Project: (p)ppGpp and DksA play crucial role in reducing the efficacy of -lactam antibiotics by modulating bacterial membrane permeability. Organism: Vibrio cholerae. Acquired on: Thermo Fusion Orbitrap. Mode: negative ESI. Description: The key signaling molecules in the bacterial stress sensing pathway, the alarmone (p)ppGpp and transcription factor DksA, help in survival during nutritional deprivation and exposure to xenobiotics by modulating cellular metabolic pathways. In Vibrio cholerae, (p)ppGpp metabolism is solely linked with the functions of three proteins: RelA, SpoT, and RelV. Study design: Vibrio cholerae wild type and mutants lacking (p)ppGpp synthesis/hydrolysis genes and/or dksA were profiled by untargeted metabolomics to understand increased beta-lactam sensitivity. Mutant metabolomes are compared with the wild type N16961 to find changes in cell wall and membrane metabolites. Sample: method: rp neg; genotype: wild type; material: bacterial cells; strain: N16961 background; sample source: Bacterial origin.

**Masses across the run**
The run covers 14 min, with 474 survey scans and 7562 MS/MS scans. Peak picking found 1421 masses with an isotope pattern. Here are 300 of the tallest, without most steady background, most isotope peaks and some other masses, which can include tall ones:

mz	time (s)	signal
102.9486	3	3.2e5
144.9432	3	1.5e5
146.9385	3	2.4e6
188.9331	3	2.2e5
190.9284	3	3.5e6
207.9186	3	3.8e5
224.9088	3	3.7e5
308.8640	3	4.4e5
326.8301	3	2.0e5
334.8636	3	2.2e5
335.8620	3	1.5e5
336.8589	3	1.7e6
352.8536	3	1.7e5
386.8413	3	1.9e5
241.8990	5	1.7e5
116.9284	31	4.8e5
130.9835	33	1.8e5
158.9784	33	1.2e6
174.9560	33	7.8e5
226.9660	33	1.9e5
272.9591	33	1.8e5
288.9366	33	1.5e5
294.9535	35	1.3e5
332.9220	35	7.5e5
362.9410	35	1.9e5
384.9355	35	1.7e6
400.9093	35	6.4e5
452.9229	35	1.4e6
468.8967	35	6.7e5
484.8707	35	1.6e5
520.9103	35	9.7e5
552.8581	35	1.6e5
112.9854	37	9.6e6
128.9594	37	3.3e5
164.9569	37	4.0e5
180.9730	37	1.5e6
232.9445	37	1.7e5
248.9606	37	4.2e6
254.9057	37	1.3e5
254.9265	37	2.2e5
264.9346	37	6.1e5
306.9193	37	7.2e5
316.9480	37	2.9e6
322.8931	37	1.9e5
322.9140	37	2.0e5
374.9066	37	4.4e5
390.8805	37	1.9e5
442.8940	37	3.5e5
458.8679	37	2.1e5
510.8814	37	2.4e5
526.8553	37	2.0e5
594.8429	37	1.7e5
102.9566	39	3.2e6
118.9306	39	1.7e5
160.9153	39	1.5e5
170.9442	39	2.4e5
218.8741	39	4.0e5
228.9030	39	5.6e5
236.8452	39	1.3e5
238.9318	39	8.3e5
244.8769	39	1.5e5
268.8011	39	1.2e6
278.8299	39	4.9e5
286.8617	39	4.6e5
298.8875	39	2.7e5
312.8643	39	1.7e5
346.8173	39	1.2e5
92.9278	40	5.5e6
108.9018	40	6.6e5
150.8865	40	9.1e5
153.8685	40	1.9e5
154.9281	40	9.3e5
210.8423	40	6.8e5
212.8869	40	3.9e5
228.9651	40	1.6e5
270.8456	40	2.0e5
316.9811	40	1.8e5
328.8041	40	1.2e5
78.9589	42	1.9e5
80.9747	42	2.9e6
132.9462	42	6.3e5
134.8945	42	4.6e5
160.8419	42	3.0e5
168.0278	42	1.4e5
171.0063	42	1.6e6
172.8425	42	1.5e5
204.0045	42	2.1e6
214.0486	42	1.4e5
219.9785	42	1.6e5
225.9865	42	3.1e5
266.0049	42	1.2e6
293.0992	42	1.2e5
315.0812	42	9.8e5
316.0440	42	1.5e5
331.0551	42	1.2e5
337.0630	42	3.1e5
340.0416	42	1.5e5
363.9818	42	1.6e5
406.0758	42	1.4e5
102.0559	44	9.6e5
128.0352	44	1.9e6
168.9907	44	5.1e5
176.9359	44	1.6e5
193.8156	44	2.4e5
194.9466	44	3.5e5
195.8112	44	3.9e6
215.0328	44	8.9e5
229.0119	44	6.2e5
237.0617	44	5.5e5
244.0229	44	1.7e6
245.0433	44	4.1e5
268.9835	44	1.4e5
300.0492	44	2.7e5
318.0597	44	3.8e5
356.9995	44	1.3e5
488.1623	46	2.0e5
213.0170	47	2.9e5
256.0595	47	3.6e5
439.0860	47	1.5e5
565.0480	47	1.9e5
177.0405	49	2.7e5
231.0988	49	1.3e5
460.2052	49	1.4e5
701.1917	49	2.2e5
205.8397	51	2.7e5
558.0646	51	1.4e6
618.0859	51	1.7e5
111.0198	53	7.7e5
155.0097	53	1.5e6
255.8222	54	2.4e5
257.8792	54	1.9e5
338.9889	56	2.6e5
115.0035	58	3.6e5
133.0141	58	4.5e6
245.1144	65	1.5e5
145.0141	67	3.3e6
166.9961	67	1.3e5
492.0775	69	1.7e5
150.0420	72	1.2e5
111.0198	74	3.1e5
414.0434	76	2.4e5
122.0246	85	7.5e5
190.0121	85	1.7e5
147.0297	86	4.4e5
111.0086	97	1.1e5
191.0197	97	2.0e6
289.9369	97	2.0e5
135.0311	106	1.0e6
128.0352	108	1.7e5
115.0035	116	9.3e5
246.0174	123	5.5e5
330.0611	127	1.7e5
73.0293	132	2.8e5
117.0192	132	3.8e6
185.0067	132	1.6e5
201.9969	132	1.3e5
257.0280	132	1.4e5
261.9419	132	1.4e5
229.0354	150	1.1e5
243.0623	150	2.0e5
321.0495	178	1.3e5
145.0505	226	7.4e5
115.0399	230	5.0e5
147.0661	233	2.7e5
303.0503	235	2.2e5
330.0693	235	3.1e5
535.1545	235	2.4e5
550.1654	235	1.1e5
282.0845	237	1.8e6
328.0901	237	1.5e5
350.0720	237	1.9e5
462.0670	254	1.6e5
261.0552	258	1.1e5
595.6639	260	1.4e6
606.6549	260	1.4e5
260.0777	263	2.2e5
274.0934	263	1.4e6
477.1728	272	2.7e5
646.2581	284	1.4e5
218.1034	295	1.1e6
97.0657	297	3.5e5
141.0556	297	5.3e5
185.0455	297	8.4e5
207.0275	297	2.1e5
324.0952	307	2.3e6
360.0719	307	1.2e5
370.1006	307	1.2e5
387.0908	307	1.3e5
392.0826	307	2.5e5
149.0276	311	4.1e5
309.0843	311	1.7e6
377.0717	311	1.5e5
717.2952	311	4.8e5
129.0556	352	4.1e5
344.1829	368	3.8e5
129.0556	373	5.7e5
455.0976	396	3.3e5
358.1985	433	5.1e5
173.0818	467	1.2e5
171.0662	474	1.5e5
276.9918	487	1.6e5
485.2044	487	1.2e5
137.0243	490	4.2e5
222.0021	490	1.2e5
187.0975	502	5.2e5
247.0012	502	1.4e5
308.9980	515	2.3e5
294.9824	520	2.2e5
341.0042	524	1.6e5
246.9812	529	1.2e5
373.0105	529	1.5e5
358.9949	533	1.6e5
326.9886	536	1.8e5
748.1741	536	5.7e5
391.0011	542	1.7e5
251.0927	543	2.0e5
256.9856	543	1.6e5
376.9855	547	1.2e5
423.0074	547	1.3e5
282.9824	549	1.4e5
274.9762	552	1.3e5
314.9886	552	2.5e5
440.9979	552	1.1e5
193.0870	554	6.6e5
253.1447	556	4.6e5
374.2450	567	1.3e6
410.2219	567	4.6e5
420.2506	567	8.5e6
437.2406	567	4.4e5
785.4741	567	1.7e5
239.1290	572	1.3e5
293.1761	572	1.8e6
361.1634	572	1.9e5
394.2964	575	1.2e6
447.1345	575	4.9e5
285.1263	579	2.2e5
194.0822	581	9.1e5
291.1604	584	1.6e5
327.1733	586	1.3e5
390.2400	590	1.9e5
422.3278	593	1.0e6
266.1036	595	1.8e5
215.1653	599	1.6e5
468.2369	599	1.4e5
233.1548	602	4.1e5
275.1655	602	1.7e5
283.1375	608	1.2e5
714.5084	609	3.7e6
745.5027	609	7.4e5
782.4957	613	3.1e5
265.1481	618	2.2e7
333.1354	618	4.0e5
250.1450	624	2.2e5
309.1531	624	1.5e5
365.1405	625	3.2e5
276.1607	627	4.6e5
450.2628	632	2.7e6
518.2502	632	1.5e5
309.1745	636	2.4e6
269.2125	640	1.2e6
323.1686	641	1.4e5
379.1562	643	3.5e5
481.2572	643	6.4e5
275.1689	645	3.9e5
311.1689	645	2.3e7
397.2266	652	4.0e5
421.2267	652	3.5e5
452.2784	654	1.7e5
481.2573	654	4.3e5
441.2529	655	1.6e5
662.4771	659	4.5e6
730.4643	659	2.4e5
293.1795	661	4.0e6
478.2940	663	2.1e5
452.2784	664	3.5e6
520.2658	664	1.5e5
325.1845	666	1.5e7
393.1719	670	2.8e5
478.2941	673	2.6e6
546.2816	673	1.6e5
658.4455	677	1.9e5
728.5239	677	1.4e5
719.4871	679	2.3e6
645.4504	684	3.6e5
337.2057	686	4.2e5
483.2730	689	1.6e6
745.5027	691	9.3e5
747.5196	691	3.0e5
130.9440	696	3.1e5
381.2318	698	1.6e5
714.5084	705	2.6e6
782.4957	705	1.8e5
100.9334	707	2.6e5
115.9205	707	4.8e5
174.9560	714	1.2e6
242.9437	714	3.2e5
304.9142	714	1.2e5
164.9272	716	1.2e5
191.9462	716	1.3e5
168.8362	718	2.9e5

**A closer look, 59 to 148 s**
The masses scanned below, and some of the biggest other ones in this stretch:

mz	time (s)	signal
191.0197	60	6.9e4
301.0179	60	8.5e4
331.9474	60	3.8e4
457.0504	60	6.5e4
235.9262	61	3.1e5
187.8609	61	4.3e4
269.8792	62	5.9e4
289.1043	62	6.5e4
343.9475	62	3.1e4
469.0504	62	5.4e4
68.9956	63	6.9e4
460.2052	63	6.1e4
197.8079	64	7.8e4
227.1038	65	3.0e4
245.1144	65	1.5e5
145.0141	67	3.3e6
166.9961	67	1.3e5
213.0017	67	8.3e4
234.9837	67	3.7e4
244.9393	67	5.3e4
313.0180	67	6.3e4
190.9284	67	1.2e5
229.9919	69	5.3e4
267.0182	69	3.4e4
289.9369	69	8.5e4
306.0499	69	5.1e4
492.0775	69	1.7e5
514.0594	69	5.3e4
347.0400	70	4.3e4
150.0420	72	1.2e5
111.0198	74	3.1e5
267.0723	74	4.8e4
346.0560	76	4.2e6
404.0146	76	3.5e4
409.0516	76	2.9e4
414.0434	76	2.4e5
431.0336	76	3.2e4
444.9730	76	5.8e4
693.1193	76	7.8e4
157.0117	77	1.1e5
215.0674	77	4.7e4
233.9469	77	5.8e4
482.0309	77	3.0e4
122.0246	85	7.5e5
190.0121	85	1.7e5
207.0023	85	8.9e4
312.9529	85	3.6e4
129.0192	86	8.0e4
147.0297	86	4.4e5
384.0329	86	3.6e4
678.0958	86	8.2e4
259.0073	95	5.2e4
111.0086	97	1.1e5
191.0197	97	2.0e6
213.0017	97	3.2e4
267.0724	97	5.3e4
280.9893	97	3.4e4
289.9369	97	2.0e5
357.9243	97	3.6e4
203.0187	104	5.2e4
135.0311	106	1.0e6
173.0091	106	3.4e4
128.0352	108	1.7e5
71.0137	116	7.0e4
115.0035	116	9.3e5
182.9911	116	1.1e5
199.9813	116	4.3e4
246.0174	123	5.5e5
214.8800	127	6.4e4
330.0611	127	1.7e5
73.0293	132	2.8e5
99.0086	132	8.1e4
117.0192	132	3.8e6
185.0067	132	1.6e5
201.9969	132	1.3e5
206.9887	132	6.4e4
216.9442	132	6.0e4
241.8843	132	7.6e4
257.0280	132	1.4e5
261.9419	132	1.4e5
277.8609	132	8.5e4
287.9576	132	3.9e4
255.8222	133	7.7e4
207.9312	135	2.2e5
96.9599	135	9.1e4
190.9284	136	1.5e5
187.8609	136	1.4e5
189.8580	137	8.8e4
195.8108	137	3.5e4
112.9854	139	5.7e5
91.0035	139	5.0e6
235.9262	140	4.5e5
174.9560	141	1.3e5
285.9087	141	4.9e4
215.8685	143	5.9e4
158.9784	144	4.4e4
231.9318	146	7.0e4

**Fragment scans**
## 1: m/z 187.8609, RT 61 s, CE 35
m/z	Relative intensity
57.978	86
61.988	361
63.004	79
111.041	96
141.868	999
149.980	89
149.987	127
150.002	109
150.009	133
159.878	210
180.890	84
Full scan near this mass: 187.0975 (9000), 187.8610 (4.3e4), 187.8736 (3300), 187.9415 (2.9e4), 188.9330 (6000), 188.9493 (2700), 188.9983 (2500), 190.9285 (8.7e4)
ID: Likely inorganic or metal-containing ion. Confidence 0.80.

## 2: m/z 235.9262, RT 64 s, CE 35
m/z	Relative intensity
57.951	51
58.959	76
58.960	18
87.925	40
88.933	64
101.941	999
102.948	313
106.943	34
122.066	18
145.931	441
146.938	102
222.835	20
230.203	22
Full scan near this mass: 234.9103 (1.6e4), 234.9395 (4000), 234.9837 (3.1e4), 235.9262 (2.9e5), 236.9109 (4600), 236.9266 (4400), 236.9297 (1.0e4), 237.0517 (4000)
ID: Likely inorganic or metal-containing ion. Confidence 0.80.

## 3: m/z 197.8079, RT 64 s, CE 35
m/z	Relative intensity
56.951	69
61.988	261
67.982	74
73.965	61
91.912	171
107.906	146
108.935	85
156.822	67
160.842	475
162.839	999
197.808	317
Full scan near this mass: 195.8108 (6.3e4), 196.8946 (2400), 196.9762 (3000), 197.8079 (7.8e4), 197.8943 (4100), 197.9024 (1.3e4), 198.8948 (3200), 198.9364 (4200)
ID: Likely inorganic or metal-containing ion. A better scan would help confirm this. Confidence 0.75.

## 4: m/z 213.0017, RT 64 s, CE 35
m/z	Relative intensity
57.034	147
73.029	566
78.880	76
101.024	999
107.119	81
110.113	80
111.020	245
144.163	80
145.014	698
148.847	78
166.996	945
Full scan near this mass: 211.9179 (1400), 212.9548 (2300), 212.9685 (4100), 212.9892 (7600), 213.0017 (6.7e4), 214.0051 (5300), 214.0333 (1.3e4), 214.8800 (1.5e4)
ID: The ion is C6H6NaO7-. This ion alone may not settle the call. Confidence 0.98.
Peak assignments: m/z 57.034 C3H5O-; m/z 73.029 C3H5O2-; m/z 101.024 C4H5O3-; m/z 145.014 C5H5O5-; m/z 166.996 C5H4NaO5-

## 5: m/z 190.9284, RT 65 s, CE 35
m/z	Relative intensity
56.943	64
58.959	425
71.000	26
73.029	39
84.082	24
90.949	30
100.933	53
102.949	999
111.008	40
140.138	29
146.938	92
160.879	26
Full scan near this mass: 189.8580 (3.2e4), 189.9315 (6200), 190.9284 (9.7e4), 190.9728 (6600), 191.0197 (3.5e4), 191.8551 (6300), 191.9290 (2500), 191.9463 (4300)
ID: Likely inorganic or metal-containing ion. Confidence 0.80.

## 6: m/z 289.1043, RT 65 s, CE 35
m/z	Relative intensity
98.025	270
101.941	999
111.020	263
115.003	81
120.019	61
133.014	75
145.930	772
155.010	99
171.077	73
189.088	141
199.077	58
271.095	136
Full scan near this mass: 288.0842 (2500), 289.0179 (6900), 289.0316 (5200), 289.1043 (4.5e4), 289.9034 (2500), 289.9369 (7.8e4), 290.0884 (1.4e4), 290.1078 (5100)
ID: The ion is C11H17N2O7-. A better scan would help confirm this. Much of the strong signal is not assigned to this ion.

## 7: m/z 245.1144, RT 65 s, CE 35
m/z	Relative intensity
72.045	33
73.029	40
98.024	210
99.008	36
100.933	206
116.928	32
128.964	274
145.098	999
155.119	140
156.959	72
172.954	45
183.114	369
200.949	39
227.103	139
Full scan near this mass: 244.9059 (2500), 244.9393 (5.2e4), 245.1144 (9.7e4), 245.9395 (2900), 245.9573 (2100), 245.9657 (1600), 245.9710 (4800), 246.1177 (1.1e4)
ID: Likely formula C10H18N2O5 ([M-H]-, ion C10H17N2O5-). Confidence 0.96. Likely class: Carboxylic acids and derivatives.
Possible structures for C10H18N2O5 [M-H]- (probability): 6-amino-2-(3-carboxypropanoylamino)hexanoic acid, NCCCCC(NC(=O)CCC(=O)O)C(=O)O, p=0.35; none of these, p=0.65
Peak assignments: m/z 98.024 C4H4NO2-; m/z 145.098 C6H13N2O2-; m/z 155.119 C8H15N2O-; m/z 183.114 C9H15N2O2-; m/z 227.103 C10H15N2O4-

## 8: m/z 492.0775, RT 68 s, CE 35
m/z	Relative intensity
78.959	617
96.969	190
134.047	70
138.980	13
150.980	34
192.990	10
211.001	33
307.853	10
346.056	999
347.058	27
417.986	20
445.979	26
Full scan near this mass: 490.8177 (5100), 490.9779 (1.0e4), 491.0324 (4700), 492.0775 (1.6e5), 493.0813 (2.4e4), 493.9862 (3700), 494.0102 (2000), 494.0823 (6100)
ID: Likely formula C15H20N5O12P ([M-H]-, ion C15H19N5O12P-). Confidence 0.96. Likely class: Purine nucleotides.
Possible structures (probability): Nc1ncnc2c1ncn2C1OC(COP(=O)(O)OC(=O)C(O)C(O)C(O)C=O)C(O)C1O as [M-H]- (in silico), p=0.16; Nc1ncnc2c1ncn2C1OC(COP(=O)(O)OC2OC(C(=O)O)C(O)C2O)C(O)C1O as [M-H]- (in silico), p=0.05; Adenylosuccinate, Nc1ncnc2c1ncn2C1OC(COP(=O)(O)OC(=O)CCC(=O)O)C(O)C1O as [M+HCOO]-, p=0.04; none of these, p=0.75
Peak assignments: m/z 78.959 O3P-; m/z 96.969 H2O4P-; m/z 134.047 C5H4N5-; m/z 346.056 C10H13N5O7P-

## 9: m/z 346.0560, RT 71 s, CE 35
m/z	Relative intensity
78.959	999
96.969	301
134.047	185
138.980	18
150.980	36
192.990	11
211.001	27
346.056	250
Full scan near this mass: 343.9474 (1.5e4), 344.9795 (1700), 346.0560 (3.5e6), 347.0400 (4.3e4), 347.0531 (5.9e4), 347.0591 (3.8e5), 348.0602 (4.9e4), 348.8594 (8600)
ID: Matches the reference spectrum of adenosine 5'-monophosphate. Formula C10H14N5O7P, ion [M-H]-, structure Nc1ncnc2c1ncn2C1OC(COP(=O)(O)O)C(O)C1O. Ambiguous: 3'-AMP (Nc1ncnc2c1ncn2C1OC(CO)C(OP(=O)(O)O)C1O) fits too. Compound class: Purine nucleotides.
Peak assignments: m/z 78.959 O3P-; m/z 96.969 H2O4P-; m/z 134.047 C5H4N5-; m/z 138.980 C2H4O5P-; m/z 150.980 C3H4O5P-; m/z 192.990 C5H6O6P-; m/z 211.001 C5H8O7P-; m/z 346.056 C10H13N5O7P- (precursor)

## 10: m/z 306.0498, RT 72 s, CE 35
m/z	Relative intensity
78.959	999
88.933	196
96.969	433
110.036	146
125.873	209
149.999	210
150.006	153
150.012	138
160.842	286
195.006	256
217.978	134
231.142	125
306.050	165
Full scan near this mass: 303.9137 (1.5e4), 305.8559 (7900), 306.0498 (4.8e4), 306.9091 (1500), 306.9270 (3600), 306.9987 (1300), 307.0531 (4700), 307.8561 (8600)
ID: [M-H]- of C9H14N3O7P; a weak lead is 2'-deoxycytidine 5'-monophosphate, Nc1ccn(C2CC(O)C(COP(=O)(O)O)O2)c(=O)n1 or something close to it. Confidence 0.57.
Possible structures for C9H14N3O7P [M-H]- (probability): 2'-deoxycytidine 5'-monophosphate, Nc1ccn(C2CC(O)C(COP(=O)(O)O)O2)c(=O)n1, p=0.33; 2'-Deoxycytidine-3'-monophosphate, Nc1ccn(C2CC(OP(=O)(O)O)C(CO)O2)c(=O)n1, p=0.08; Nc1ccn(C2OC(COP(=O)(O)O)CC2O)c(=O)n1, p=0.04; none of these, p=0.55
Peak assignments: m/z 78.959 O3P-; m/z 96.969 H2O4P-; m/z 110.036 C4H4N3O-; m/z 195.006 C5H8O6P-; m/z 306.050 C9H13N3O7P- (precursor)

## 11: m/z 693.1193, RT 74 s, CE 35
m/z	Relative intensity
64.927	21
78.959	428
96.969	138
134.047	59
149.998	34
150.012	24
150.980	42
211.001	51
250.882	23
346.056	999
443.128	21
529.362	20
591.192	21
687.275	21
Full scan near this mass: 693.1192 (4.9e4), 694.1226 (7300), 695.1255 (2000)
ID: Comes out with scan 9, and together they fit one molecule, C10H14N5O7P, as [M-H]- there and [2M-H]- here. That would make the ion C20H27N10O14P2-.
Peak assignments: m/z 78.959 O3P-; m/z 96.969 H2O4P-; m/z 134.047 C5H4N5-; m/z 150.980 C3H4O5P-; m/z 211.001 C5H8O7P-

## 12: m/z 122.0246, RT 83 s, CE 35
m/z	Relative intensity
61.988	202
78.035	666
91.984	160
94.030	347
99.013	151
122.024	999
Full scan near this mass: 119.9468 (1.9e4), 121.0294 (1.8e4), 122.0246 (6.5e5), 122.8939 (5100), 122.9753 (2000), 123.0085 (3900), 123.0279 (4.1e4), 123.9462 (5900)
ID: The ion is C6H4NO2-. Confidence 1.00.
Peak assignments: m/z 78.035 C5H4N-; m/z 94.030 C5H4NO-; m/z 122.024 C6H4NO2- (precursor)

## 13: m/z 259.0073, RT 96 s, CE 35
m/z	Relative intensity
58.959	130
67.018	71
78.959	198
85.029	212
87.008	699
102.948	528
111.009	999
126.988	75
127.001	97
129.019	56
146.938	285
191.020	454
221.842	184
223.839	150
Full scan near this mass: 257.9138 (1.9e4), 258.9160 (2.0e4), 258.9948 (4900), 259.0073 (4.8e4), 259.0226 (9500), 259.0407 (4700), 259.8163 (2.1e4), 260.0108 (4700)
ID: The ion is C7H8NaO9-. Confidence 0.98. Likely class: Carboxylic acids and derivatives. This ion alone may not settle the call.
Peak assignments: m/z 67.018 C4H3O-; m/z 85.029 C4H5O2-; m/z 87.008 C3H3O3-; m/z 111.009 C5H3O3-; m/z 127.001 C3H4NaO4-; m/z 129.019 C5H5O4-; m/z 191.020 C6H7O7-

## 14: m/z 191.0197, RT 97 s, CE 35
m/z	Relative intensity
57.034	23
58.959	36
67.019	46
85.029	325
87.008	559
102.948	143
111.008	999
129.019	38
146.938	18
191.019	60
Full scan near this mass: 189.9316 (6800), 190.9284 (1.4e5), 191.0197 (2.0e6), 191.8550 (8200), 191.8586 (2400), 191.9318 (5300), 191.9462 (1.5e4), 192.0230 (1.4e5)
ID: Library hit: Citric acid; C6H8O7; [M-H]-; O=C(O)CC(O)(CC(=O)O)C(=O)O. Stereochemistry is not determined. (Organic acids and derivatives / Carboxylic acids and derivatives).
Peak assignments: m/z 57.034 C3H5O-; m/z 85.029 C4H5O2-; m/z 87.008 C3H3O3-; m/z 111.008 C5H3O3-; m/z 129.019 C5H5O4-; m/z 191.019 C6H7O7- (precursor)

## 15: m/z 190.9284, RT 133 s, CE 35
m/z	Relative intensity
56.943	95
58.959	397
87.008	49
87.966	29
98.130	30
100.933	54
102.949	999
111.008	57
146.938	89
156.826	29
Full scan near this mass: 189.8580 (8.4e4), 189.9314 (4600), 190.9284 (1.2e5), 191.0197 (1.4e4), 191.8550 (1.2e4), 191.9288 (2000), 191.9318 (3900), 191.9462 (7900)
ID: Likely inorganic or metal-containing ion. Confidence 0.80.

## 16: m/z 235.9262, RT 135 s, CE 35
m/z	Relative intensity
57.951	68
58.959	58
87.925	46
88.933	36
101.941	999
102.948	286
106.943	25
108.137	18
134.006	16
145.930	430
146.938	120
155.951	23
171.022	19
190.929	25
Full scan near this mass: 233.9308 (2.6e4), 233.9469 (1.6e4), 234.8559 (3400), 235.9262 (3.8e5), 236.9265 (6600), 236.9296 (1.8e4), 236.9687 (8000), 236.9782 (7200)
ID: Likely inorganic or metal-containing ion. Confidence 0.80.

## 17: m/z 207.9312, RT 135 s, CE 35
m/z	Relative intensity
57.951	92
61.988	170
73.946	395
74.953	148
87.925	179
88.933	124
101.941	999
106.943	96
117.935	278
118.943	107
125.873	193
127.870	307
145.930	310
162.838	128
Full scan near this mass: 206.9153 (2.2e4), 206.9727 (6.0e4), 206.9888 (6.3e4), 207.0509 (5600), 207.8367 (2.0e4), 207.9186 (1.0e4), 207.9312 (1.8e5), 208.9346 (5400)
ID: Likely inorganic or metal-containing ion. Confidence 0.80.

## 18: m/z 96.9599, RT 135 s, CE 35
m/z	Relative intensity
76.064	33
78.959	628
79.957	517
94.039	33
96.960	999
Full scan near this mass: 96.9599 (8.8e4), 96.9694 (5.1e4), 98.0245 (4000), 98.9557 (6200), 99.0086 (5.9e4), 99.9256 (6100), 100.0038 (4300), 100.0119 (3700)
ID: Likely inorganic or metal-containing ion. A better scan would help confirm this. Confidence 0.78.

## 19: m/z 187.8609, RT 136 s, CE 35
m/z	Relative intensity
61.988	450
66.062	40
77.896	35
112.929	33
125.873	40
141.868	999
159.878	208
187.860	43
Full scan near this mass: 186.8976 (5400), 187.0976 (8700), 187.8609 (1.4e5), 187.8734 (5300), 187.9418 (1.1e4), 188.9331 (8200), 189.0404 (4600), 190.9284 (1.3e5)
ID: Likely inorganic or metal-containing ion. A better scan would help confirm this. Confidence 0.78.

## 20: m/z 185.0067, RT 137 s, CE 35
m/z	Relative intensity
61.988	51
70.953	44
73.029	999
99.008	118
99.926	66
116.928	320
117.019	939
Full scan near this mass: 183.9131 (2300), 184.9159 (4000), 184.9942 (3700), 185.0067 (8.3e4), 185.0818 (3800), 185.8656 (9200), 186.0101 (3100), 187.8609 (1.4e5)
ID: [M-H+HCOONa]- of C4H6O4, probably Succinic acid, O=C(O)CCC(=O)O. This ion alone may not settle the call. Confidence 0.70.
Peak assignments: m/z 73.029 C3H5O2-; m/z 99.008 C4H3O3- (piece *C(=O)CCC(=O)O); m/z 117.019 C4H5O4-

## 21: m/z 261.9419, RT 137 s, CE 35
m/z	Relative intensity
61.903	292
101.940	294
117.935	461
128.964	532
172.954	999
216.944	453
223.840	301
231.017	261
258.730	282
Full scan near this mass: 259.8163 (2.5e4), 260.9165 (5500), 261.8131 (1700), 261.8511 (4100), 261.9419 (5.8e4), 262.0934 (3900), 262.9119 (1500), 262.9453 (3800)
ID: Likely inorganic or metal-containing ion. Confidence 0.80.

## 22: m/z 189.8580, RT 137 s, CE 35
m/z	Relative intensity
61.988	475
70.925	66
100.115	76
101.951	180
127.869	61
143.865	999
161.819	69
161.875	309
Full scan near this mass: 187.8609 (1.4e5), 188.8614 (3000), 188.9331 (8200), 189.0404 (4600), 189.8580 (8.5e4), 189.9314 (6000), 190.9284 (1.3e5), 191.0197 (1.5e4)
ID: Likely inorganic or metal-containing ion. Confidence 0.80.

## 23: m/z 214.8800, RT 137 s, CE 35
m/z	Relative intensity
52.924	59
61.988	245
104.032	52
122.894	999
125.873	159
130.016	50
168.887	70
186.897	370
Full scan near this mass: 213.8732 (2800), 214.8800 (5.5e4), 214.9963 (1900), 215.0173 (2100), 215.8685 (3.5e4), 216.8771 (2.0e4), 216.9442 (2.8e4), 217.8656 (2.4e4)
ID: Likely inorganic or metal-containing ion. Confidence 0.80.

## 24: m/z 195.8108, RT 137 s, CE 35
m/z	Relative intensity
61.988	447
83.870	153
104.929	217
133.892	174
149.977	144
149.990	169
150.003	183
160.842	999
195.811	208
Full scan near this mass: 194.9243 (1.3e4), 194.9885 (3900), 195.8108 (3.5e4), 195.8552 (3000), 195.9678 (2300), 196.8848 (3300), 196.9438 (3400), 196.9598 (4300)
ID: Likely inorganic or metal-containing ion. Confidence 0.80.

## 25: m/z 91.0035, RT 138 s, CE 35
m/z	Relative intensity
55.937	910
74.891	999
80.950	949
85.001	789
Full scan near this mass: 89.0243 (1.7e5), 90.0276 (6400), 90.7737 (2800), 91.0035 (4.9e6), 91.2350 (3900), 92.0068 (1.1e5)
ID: Likely inorganic or metal-containing ion. Confidence 0.65.

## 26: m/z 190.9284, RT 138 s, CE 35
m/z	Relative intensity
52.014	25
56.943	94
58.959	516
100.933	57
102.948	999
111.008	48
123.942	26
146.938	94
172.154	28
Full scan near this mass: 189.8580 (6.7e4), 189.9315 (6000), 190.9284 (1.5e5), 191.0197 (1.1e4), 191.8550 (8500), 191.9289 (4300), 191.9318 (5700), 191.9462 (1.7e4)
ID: Likely inorganic or metal-containing ion. Confidence 0.80.

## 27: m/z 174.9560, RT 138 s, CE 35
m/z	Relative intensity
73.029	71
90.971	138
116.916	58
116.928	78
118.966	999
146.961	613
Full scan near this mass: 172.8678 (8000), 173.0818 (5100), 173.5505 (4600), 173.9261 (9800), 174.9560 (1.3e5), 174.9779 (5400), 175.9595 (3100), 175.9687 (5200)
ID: Likely calcium adduct ion: CaC3H3O6-. Confidence 0.89.

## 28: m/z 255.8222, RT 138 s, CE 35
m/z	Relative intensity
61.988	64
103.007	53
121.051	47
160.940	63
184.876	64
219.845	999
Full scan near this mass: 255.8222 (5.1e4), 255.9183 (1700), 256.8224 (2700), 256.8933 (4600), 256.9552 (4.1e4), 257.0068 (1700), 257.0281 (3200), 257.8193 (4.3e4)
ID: Likely inorganic or metal-containing ion. A better scan would help confirm this. Confidence 0.78.

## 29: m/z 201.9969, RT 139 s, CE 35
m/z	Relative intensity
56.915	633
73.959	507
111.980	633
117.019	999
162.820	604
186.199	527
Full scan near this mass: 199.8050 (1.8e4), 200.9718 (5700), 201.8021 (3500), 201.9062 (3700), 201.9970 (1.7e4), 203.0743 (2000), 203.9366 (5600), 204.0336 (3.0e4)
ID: Likely inorganic or metal-containing ion. Confidence 0.65.

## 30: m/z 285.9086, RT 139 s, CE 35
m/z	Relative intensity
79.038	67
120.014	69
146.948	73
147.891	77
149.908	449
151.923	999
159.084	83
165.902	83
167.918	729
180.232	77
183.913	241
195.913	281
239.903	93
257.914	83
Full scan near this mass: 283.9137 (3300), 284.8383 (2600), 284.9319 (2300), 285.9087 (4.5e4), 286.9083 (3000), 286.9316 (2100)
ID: Likely inorganic or metal-containing ion. Confidence 0.80.

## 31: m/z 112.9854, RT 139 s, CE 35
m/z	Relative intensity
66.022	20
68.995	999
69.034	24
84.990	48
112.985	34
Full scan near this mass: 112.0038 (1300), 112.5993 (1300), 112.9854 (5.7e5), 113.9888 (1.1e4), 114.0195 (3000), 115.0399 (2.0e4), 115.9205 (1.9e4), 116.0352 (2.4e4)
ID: [M-H]- of C2HF3O2, probably Trifluoroacetic acid, O=C(O)C(F)(F)F. Confidence 0.81. Likely class: Carboxylic acids and derivatives.
Possible structures for C2HF3O2 [M-H]- (probability): Trifluoroacetic acid, O=C(O)C(F)(F)F, p=0.81; none of these, p=0.19
Peak assignments: m/z 68.995 CF3-; m/z 84.990 CF3O-; m/z 112.985 C2F3O2- (precursor)

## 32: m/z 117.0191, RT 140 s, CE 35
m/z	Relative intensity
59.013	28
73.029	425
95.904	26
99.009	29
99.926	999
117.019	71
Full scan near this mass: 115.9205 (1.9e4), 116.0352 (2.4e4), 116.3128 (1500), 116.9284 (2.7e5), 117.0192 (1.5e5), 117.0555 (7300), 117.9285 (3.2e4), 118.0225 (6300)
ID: Elutes with scan 20, and together they fit one molecule, C4H6O4, as [M-H+HCOONa]- there and [M-H]- here. [M-H]- of C4H6O4, probably Succinic acid, O=C(O)CCC(=O)O. The spectrum may be mixed.

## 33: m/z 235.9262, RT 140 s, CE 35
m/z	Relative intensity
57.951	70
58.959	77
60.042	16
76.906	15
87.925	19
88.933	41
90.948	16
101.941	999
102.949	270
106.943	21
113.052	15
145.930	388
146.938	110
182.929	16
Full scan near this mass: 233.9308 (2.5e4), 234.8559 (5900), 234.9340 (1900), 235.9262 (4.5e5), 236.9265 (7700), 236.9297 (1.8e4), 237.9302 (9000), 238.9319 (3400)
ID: Likely inorganic or metal-containing ion. Confidence 0.80.

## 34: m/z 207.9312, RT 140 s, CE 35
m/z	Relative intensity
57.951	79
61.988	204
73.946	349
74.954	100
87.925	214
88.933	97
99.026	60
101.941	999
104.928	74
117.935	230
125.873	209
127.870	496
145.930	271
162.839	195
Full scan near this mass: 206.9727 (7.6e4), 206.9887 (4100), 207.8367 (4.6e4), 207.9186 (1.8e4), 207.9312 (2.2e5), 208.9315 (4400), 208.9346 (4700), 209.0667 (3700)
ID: Likely inorganic or metal-containing ion. Confidence 0.80.

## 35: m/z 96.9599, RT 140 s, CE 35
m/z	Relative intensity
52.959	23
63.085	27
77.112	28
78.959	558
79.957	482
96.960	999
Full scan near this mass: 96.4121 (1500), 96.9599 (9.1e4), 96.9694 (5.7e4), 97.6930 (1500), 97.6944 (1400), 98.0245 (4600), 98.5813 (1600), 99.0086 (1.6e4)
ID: Likely inorganic or metal-containing ion. Confidence 0.65.

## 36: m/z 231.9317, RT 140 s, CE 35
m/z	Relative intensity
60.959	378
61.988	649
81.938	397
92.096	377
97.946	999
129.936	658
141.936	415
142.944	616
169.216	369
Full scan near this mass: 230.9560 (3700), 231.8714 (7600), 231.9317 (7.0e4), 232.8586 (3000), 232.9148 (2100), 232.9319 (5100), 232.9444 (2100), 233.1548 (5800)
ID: Likely inorganic or metal-containing ion. Confidence 0.65.

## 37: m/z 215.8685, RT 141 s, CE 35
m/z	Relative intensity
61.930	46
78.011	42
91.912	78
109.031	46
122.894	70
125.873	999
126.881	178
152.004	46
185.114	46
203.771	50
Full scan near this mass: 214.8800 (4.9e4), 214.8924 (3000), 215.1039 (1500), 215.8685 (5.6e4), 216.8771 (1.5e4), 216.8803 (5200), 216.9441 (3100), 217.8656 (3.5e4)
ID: Likely inorganic or metal-containing ion. Confidence 0.80.

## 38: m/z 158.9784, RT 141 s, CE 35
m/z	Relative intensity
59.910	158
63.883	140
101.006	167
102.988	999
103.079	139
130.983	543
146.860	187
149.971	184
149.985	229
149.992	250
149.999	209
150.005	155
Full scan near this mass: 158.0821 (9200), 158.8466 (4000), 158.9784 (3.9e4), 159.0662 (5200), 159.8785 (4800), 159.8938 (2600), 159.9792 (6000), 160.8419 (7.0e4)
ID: Likely magnesium adduct ion: MgC3H3O6-. A better scan would help confirm this. Confidence 0.84.

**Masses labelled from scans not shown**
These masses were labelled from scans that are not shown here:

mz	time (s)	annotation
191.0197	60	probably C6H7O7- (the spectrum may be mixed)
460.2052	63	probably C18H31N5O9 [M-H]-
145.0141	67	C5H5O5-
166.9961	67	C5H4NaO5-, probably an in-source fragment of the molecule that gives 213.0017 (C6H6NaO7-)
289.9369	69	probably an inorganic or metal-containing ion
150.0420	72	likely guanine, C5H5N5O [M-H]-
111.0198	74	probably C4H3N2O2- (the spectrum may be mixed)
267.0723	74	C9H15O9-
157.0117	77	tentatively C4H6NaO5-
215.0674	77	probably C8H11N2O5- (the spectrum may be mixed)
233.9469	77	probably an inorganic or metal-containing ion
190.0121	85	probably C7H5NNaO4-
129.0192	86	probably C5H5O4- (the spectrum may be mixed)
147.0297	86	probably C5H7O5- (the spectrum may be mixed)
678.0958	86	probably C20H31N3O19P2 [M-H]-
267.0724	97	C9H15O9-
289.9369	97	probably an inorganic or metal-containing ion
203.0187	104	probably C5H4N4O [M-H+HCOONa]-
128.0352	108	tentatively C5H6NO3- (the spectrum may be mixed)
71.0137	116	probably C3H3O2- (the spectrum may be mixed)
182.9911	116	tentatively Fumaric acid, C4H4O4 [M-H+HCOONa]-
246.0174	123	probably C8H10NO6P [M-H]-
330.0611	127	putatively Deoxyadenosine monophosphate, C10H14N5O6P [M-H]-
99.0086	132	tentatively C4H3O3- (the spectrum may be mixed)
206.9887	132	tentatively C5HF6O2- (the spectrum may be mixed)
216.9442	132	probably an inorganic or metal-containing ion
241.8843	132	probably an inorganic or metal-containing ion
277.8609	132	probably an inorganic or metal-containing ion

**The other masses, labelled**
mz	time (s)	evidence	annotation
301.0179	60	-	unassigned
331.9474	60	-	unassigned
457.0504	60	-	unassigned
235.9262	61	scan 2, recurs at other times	probably an inorganic or metal-containing ion (perhaps background, or a peak's tail)
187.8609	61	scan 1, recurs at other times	probably an inorganic or metal-containing ion (perhaps background, or a peak's tail)
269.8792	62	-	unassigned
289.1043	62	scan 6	probably C11H17N2O7- (the spectrum may be mixed)
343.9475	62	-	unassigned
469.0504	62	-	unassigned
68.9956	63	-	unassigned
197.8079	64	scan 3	probably an inorganic or metal-containing ion
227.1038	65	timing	probably [M-H-H2O]- of the molecule that gives 245.1144 (C10H18N2O5)
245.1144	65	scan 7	probably C10H18N2O5 [M-H]-
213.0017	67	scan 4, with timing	probably [M-H+HCOONa]- of the molecule that gives 145.0141 (C5H6O5)
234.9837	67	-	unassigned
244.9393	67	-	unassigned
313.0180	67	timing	probably [2M+Na-2H]- of the molecule that gives 145.0141 (C5H6O5)
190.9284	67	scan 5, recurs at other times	probably an inorganic or metal-containing ion (perhaps background, or a peak's tail)
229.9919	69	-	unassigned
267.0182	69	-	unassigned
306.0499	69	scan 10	tentatively 2'-deoxycytidine 5'-monophosphate or an isomer, C9H14N3O7P [M-H]-
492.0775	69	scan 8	probably C15H20N5O12P [M-H]-
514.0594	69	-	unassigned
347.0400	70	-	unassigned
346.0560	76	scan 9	putatively adenosine 5'-monophosphate or an isomer, C10H14N5O7P [M-H]-
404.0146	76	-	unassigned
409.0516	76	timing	probably [M+NO3]- of the molecule that gives 346.0560 (putatively adenosine 5'-monophosphate or an isomer)
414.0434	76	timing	probably [M-H+HCOONa]- of the molecule that gives 346.0560 (putatively adenosine 5'-monophosphate or an isomer)
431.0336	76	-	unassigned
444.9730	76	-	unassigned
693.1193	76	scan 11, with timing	probably [2M-H]- of the molecule that gives 346.0560 (putatively adenosine 5'-monophosphate or an isomer)
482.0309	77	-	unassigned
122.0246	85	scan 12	C6H4NO2-
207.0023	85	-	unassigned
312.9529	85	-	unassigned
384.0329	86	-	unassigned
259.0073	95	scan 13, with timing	probably [M-H+HCOONa]- of the molecule that gives 191.0197 (putatively Citric acid)
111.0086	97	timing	probably an in-source fragment of the molecule that gives 191.0197 (putatively Citric acid)
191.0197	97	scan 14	putatively Citric acid, C6H8O7 [M-H]-
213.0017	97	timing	probably [M+Na-2H]- of the molecule that gives 191.0197 (putatively Citric acid)
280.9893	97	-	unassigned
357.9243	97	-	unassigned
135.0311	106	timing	probably [M-H]- of the molecule that gives 203.0187 (C5H4N4O)
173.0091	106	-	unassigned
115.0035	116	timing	probably [M-H]- of the molecule that gives 182.9911 (tentatively Fumaric acid)
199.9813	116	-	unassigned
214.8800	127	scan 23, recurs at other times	probably an inorganic or metal-containing ion (perhaps background, or a peak's tail)
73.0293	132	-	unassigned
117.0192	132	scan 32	likely Succinic acid, C4H6O4 [M-H]- (the spectrum may be mixed)
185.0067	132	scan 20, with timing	probably [M-H+HCOONa]- of the molecule that gives 117.0192 (likely Succinic acid)
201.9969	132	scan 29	probably an inorganic or metal-containing ion
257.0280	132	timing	probably [2M+Na-2H]- of the molecule that gives 117.0192 (likely Succinic acid)
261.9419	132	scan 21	probably an inorganic or metal-containing ion
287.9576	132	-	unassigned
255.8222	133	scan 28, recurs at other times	probably an inorganic or metal-containing ion (perhaps background, or a peak's tail)
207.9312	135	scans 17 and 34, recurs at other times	probably an inorganic or metal-containing ion (perhaps background, or a peak's tail)
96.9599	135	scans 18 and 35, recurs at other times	probably an inorganic or metal-containing ion (perhaps background, or a peak's tail)
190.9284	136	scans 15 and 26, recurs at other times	probably an inorganic or metal-containing ion (perhaps background, or a peak's tail)
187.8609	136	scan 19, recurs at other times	probably an inorganic or metal-containing ion (perhaps background, or a peak's tail)
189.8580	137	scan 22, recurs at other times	probably an inorganic or metal-containing ion (perhaps background, or a peak's tail)
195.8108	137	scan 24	probably an inorganic or metal-containing ion
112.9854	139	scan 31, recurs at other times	likely Trifluoroacetic acid, C2HF3O2 [M-H]-, usually a lab contaminant (perhaps background, or a peak's tail)
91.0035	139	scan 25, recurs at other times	probably an inorganic or metal-containing ion (perhaps background, or a peak's tail)
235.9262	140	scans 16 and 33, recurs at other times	probably an inorganic or metal-containing ion (perhaps background, or a peak's tail)
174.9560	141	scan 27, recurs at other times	probably a calcium adduct ion (perhaps background, or a peak's tail)
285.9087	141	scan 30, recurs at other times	probably an inorganic or metal-containing ion (perhaps background, or a peak's tail)
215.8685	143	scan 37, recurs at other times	probably an inorganic or metal-containing ion (perhaps background, or a peak's tail)
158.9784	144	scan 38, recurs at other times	probably a magnesium adduct ion (perhaps background, or a peak's tail)
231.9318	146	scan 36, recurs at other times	probably an inorganic or metal-containing ion (perhaps background, or a peak's tail)

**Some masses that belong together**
- At 65 s, 2 masses probably come from one molecule, C10H18N2O5: 245.1144 [M-H]- and 227.1038 [M-H-H2O]-.
- At 67 s, 3 masses probably come from one molecule, C5H6O5: 145.0141 [M-H]-, 213.0017 [M-H+HCOONa]- and 313.0180 [2M+Na-2H]-.
- At 76 s, 4 masses probably come from one molecule, putatively adenosine 5'-monophosphate or an isomer (C10H14N5O7P): 346.0560 [M-H]-, 409.0516 [M+NO3]-, 414.0434 [M-H+HCOONa]- and 693.1193 [2M-H]-.
- At 97 s, 4 masses probably come from one molecule, putatively Citric acid (C6H8O7): 191.0197 [M-H]-, 213.0017 [M+Na-2H]-, 259.0073 [M-H+HCOONa]- and 111.0086 fragment.
- At 104 s, 2 masses probably come from one molecule, C5H4N4O: 203.0187 [M-H+HCOONa]- and 135.0311 [M-H]-.
- At 116 s, 2 masses probably come from one molecule, tentatively Fumaric acid (C4H4O4): 182.9911 [M-H+HCOONa]- and 115.0035 [M-H]-.
- At 132 s, 3 masses probably come from one molecule, likely Succinic acid (C4H6O4): 117.0192 [M-H]-, 185.0067 [M-H+HCOONa]- and 257.0280 [2M+Na-2H]-.